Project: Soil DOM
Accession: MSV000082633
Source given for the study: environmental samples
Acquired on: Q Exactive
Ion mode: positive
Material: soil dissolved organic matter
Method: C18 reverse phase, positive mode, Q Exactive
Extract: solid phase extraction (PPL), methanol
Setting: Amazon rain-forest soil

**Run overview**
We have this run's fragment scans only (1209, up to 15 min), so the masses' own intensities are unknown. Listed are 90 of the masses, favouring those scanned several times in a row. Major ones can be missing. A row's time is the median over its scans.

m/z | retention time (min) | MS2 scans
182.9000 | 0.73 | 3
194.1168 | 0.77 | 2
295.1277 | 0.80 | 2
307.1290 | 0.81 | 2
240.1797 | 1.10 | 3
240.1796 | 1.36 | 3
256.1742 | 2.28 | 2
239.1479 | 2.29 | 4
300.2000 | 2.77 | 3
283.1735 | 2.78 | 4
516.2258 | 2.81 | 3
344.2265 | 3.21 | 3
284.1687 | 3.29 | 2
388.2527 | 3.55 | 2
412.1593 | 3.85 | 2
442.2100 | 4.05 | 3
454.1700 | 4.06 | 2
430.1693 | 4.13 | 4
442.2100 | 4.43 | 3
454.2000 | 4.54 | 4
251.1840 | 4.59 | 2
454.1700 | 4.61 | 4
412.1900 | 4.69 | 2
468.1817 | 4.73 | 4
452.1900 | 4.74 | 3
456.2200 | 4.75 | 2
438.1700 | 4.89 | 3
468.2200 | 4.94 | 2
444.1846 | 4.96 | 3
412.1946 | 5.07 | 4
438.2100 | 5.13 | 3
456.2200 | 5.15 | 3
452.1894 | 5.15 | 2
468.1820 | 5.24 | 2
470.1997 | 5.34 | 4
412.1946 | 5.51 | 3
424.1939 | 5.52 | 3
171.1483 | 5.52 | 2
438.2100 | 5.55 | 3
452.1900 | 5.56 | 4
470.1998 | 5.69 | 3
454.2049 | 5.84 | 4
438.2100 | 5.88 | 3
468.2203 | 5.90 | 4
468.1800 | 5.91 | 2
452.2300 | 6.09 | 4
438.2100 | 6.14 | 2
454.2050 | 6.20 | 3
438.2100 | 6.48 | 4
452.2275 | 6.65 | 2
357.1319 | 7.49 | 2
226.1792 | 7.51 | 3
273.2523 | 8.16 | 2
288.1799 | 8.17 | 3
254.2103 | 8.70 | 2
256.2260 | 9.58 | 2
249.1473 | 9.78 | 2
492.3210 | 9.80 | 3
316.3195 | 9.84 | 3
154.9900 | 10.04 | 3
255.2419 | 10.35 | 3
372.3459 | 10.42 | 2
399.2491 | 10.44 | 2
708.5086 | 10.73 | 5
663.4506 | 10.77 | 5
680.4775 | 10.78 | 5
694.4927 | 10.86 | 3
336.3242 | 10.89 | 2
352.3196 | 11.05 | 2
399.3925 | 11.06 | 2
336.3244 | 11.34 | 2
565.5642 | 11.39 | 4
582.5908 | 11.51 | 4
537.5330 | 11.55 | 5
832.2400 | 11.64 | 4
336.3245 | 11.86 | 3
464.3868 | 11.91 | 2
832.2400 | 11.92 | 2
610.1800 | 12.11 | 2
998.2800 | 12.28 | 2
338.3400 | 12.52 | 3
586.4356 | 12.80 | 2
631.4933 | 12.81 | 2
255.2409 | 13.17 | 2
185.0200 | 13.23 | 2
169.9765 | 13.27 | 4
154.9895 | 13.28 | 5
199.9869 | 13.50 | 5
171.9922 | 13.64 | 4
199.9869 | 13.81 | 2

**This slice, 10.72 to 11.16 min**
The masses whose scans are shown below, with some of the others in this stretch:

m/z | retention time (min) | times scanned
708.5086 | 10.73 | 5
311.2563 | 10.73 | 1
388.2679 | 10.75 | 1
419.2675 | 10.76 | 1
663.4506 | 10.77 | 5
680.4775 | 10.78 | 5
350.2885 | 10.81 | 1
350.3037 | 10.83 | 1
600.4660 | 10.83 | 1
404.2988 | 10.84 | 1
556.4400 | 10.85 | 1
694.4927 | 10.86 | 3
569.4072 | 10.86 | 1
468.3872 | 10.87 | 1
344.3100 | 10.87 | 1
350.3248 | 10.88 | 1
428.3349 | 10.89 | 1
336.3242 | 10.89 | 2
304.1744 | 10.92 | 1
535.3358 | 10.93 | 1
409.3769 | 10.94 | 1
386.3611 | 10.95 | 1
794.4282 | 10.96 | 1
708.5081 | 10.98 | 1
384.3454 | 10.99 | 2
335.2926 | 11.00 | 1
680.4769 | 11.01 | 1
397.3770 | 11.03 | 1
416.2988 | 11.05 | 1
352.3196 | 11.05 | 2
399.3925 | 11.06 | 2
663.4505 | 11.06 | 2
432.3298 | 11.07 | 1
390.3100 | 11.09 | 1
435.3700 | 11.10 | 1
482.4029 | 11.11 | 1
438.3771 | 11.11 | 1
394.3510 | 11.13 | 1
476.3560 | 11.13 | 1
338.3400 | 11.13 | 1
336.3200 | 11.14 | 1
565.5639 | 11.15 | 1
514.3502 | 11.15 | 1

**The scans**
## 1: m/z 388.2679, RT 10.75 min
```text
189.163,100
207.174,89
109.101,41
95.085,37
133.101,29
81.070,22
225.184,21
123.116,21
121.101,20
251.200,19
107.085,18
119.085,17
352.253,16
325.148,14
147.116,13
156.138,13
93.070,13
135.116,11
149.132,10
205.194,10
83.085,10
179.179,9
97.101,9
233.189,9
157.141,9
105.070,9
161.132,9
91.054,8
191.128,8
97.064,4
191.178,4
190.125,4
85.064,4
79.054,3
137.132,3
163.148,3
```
Fragments: 207.174 C14H23O+, 189.163 C14H21+, 109.101 C8H13+, 95.085 C7H11+. Likely formula C20H34O6 ([M+NH4]+, ion C20H38NO6+). (p = 0.99)

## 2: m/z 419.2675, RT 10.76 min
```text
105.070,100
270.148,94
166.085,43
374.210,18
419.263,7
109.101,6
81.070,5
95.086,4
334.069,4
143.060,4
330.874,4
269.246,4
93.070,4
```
Assigned product ions: 270.148 C17H20NO2+, 166.085 C9H12NO2+, 105.070 C8H9+. Ion formula C27H35N2O2+; adduct and structure open. (p = 0.95)

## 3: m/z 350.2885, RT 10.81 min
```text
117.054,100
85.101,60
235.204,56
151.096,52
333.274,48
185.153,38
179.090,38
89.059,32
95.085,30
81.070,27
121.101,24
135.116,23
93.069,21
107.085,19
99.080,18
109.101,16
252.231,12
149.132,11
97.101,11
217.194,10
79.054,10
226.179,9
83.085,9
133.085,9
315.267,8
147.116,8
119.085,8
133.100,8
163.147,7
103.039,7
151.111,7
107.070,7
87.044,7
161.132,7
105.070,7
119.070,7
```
Peaks explained: 117.054 C5H9O3+, 85.101 C6H13+. Likely formula C18H36O5 ([M+NH4]+, ion C18H40NO5+). (p = 0.95)

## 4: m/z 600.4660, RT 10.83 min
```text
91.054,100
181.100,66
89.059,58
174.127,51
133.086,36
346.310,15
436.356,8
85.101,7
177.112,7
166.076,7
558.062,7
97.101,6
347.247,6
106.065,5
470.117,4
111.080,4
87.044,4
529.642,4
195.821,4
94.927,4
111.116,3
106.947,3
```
Assigned ions: 181.100 C14H13+, 174.127 C12H16N+, 91.054 C7H7+, 89.059 C4H9O2+. Ion formula probably C30H66NO10+. (p = 0.61)

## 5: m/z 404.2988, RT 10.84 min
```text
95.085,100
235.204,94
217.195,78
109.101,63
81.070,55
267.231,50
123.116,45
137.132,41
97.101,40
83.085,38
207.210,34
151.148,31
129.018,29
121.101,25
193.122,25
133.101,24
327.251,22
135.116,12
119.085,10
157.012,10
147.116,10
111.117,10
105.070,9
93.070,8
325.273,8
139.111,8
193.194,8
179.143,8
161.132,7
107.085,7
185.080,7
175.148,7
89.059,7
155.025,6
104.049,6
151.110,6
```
Peaks explained: 217.195 C16H25+, 109.101 C8H13+, 95.085 C7H11+, 81.070 C6H9+. Likely formula C21H38O6 ([M+NH4]+, ion C21H42NO6+). (p = 0.99)

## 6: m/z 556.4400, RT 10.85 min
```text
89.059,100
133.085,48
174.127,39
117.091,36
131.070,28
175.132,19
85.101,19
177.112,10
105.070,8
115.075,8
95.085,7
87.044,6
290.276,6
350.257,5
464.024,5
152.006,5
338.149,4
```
Assigned ions: 174.127 C12H16N+, 133.085 C6H13O3+, 131.070 C6H11O3+, 117.091 C6H13O2+, 89.059 C4H9O2+, 85.101 C6H13+. Ion formula C28H62NO9+; adduct and structure open. (p = 0.98) Class: Organooxygen compounds.

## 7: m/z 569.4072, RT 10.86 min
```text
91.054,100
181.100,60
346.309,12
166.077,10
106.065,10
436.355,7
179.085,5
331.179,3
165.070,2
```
Ranked ion formulas (unconfirmed): C38H53N2O2+, score 0.62. If right, neutral C38H52N2O2, [M+H]+. If C38H53N2O2+: assigned product ions: 346.309 C23H40NO+, 181.100 C14H13+, 91.054 C7H7+.

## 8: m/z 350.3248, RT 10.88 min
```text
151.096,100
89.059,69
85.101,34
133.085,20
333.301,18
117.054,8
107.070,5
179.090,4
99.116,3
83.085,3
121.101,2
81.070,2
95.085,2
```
Fragments: 151.096 C6H15O4+, 117.054 C5H9O3+, 107.070 C4H11O3+, 85.101 C6H13+. Likely formula C19H40O4 ([M+NH4]+, ion C19H44NO4+). (p = 0.97). Class: Organooxygen compounds.
Chance of each structure for C19H40O4 [M+NH4]+: 2-[2-(2-tridecoxyethoxy)ethoxy]ethanol, CCCCCCCCCCCCCOCCOCCOCCO, p=0.48 | something else, p=0.52

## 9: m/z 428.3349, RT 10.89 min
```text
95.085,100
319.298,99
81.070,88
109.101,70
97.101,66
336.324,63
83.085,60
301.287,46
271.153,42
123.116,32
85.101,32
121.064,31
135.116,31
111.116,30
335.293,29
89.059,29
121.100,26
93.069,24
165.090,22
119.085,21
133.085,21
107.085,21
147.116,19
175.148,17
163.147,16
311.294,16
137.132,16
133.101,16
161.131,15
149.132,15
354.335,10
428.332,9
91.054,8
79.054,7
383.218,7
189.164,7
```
Assigned ions: 319.298 C22H39O+, 95.085 C7H11+. Ion formula C24H46NO5+; adduct and structure open. (p = 0.96)

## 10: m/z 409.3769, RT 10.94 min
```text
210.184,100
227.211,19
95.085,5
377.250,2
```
Fragment formulas: 227.211 C13H27N2O+, 210.184 C13H24NO+, 95.085 C7H11+. Ion formula probably C25H49N2O2+. (p = 0.81)

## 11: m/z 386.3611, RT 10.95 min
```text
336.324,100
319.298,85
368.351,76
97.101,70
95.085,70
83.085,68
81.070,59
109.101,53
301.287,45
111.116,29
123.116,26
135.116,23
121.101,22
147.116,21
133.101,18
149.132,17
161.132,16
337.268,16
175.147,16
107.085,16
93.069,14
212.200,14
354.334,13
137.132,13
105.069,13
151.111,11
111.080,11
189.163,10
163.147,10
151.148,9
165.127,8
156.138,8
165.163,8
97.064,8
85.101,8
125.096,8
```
Peaks explained: 368.351 C23H46NO2+, 336.324 C22H42NO+, 319.298 C22H39O+. Likely formula C23H47NO3 ([M+H]+, ion C23H48NO3+). (p = 0.87) Class: Fatty Acyls.

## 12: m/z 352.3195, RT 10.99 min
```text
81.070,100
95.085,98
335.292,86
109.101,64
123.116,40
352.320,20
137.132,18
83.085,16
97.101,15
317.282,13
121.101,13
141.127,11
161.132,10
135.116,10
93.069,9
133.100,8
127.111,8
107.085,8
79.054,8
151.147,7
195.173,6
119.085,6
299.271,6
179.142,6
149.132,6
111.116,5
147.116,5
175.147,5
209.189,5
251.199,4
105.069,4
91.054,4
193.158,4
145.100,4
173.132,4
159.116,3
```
Ion formula C22H42NO2+; adduct and structure open. (p = 1.00)

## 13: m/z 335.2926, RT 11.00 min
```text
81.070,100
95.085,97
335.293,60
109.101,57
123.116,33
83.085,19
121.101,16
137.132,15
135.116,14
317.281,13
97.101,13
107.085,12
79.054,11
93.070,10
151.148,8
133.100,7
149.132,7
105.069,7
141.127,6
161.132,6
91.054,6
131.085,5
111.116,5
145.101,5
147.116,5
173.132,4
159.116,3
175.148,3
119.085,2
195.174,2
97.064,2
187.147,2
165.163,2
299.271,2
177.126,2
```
Assigned ions: 95.085 C7H11+, 81.070 C6H9+. Ion formula C22H39O2+; adduct and structure open. (p = 1.00)

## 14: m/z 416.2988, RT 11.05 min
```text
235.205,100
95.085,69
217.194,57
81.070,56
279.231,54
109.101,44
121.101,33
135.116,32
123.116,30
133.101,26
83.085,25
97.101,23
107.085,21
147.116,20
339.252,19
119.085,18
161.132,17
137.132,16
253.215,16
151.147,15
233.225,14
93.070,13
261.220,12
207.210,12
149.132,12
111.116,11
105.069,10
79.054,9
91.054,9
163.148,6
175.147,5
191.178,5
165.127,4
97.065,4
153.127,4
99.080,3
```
Fragment formulas: 235.205 C16H27O+, 217.194 C16H25+, 95.085 C7H11+, 81.070 C6H9+. Likely formula C22H38O6 ([M+NH4]+, ion C22H42NO6+). (p = 0.98)

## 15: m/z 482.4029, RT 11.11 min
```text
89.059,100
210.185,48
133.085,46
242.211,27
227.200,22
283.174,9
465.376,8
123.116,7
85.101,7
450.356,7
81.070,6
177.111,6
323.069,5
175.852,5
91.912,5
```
Fragments: 242.211 C14H28NO2+, 227.200 C14H27O2+, 210.185 C13H24NO+. Ion formula C25H56NO7+; adduct and structure open. (p = 0.99) Class: Organooxygen compounds.

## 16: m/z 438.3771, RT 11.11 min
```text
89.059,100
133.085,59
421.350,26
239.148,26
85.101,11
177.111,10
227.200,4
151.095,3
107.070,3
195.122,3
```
Assigned ions: 421.350 C23H49O6+, 239.148 C10H23O6+. Likely formula C23H48O6 ([M+NH4]+, ion C23H52NO6+). (p = 0.98) Class: Organooxygen compounds.

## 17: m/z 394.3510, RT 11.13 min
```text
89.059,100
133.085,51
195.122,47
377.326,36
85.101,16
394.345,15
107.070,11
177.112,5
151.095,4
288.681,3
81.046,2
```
Peaks explained: 377.326 C21H45O5+, 195.122 C8H19O5+. Likely formula C21H44O5 ([M+NH4]+, ion C21H48NO5+). (p = 0.95). Class: Organooxygen compounds.
Chance of each structure for C21H44O5 [M+NH4]+: 2-[2-[2-(2-tridecoxyethoxy)ethoxy]ethoxy]ethanol, CCCCCCCCCCCCCOCCOCCOCCOCCO, p=0.13 | 2-[2-[2-(2-tridecan-7-yloxyethoxy)ethoxy]ethoxy]ethanol, CCCCCCC(CCCCCC)OCCOCCOCCOCCO, p=0.06 | CCCCCCCCCCCC(C)OCCOCCOCCOCCO (in silico), p=0.04 | something else, p=0.77

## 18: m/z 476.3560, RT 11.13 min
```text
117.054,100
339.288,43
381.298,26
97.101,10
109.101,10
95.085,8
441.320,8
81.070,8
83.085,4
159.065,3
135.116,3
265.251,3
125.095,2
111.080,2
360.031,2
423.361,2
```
Fragment formulas: 381.298 C23H41O4+, 339.288 C21H39O3+, 117.054 C5H9O3+. Likely formula C25H46O7 ([M+NH4]+, ion C25H50NO7+). (p = 0.97).
Chance of each structure for C25H46O7 [M+NH4]+: CCCCCCCCCCCCCCCC(CC(=O)OC(CO)COC(C)=O)OC(C)=O, p=0.09 | something else, p=0.91

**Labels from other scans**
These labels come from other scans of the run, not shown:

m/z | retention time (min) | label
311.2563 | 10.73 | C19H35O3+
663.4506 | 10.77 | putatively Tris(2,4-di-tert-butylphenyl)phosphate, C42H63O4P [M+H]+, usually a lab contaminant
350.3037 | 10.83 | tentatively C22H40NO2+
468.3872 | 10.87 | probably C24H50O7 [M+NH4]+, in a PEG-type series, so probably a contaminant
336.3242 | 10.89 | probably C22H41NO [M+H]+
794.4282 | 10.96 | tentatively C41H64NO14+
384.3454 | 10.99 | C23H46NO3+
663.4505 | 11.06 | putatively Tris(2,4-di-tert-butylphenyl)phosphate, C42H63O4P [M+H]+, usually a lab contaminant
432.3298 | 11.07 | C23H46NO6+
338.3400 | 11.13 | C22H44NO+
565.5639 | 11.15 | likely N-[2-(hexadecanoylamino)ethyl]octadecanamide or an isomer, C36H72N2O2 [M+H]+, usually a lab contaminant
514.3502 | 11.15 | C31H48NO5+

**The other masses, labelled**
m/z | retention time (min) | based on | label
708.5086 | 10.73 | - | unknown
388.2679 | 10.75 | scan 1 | probably C20H34O6 [M+NH4]+
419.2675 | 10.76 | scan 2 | C27H35N2O2+
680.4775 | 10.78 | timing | probably [M+NH4]+ of the molecule that gives 663.4506 (putatively Tris(2,4-di-tert-butylphenyl)phosphate), usually a lab contaminant
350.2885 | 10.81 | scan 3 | probably C18H36O5 [M+NH4]+
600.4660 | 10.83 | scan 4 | tentatively C30H66NO10+, in a PEG-type series, so probably a contaminant
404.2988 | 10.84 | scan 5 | probably C21H38O6 [M+NH4]+
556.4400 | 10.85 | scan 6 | C28H62NO9+, in a PEG-type series, so probably a contaminant
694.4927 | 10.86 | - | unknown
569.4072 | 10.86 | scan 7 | unknown
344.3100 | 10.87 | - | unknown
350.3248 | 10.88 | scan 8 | probably C19H40O4 [M+NH4]+
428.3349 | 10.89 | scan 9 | C24H46NO5+
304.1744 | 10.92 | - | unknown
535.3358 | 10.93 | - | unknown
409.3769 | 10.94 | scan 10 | tentatively C25H49N2O2+
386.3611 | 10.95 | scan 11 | probably C23H47NO3 [M+H]+
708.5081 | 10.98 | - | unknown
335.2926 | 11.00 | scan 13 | C22H39O2+
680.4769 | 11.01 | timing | probably [M+NH4]+ of the molecule that gives 663.4505 (putatively Tris(2,4-di-tert-butylphenyl)phosphate), usually a lab contaminant
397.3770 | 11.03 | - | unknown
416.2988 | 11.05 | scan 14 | probably C22H38O6 [M+NH4]+
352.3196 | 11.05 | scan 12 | C22H42NO2+
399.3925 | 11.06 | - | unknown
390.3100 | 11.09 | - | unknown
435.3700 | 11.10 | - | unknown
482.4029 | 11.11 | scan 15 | C25H56NO7+
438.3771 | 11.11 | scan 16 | probably C23H48O6 [M+NH4]+
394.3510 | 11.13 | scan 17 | probably C21H44O5 [M+NH4]+
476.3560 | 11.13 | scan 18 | probably C25H46O7 [M+NH4]+
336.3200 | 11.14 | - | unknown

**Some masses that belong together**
- At 10.77 min, 2 masses probably come from one molecule, putatively Tris(2,4-di-tert-butylphenyl)phosphate (C42H63O4P), usually a lab contaminant: 663.4506 [M+H]+ and 680.4775 [M+NH4]+.
- At 11.06 min, 2 masses probably come from one molecule, putatively Tris(2,4-di-tert-butylphenyl)phosphate (C42H63O4P), usually a lab contaminant: 663.4505 [M+H]+ and 680.4769 [M+NH4]+.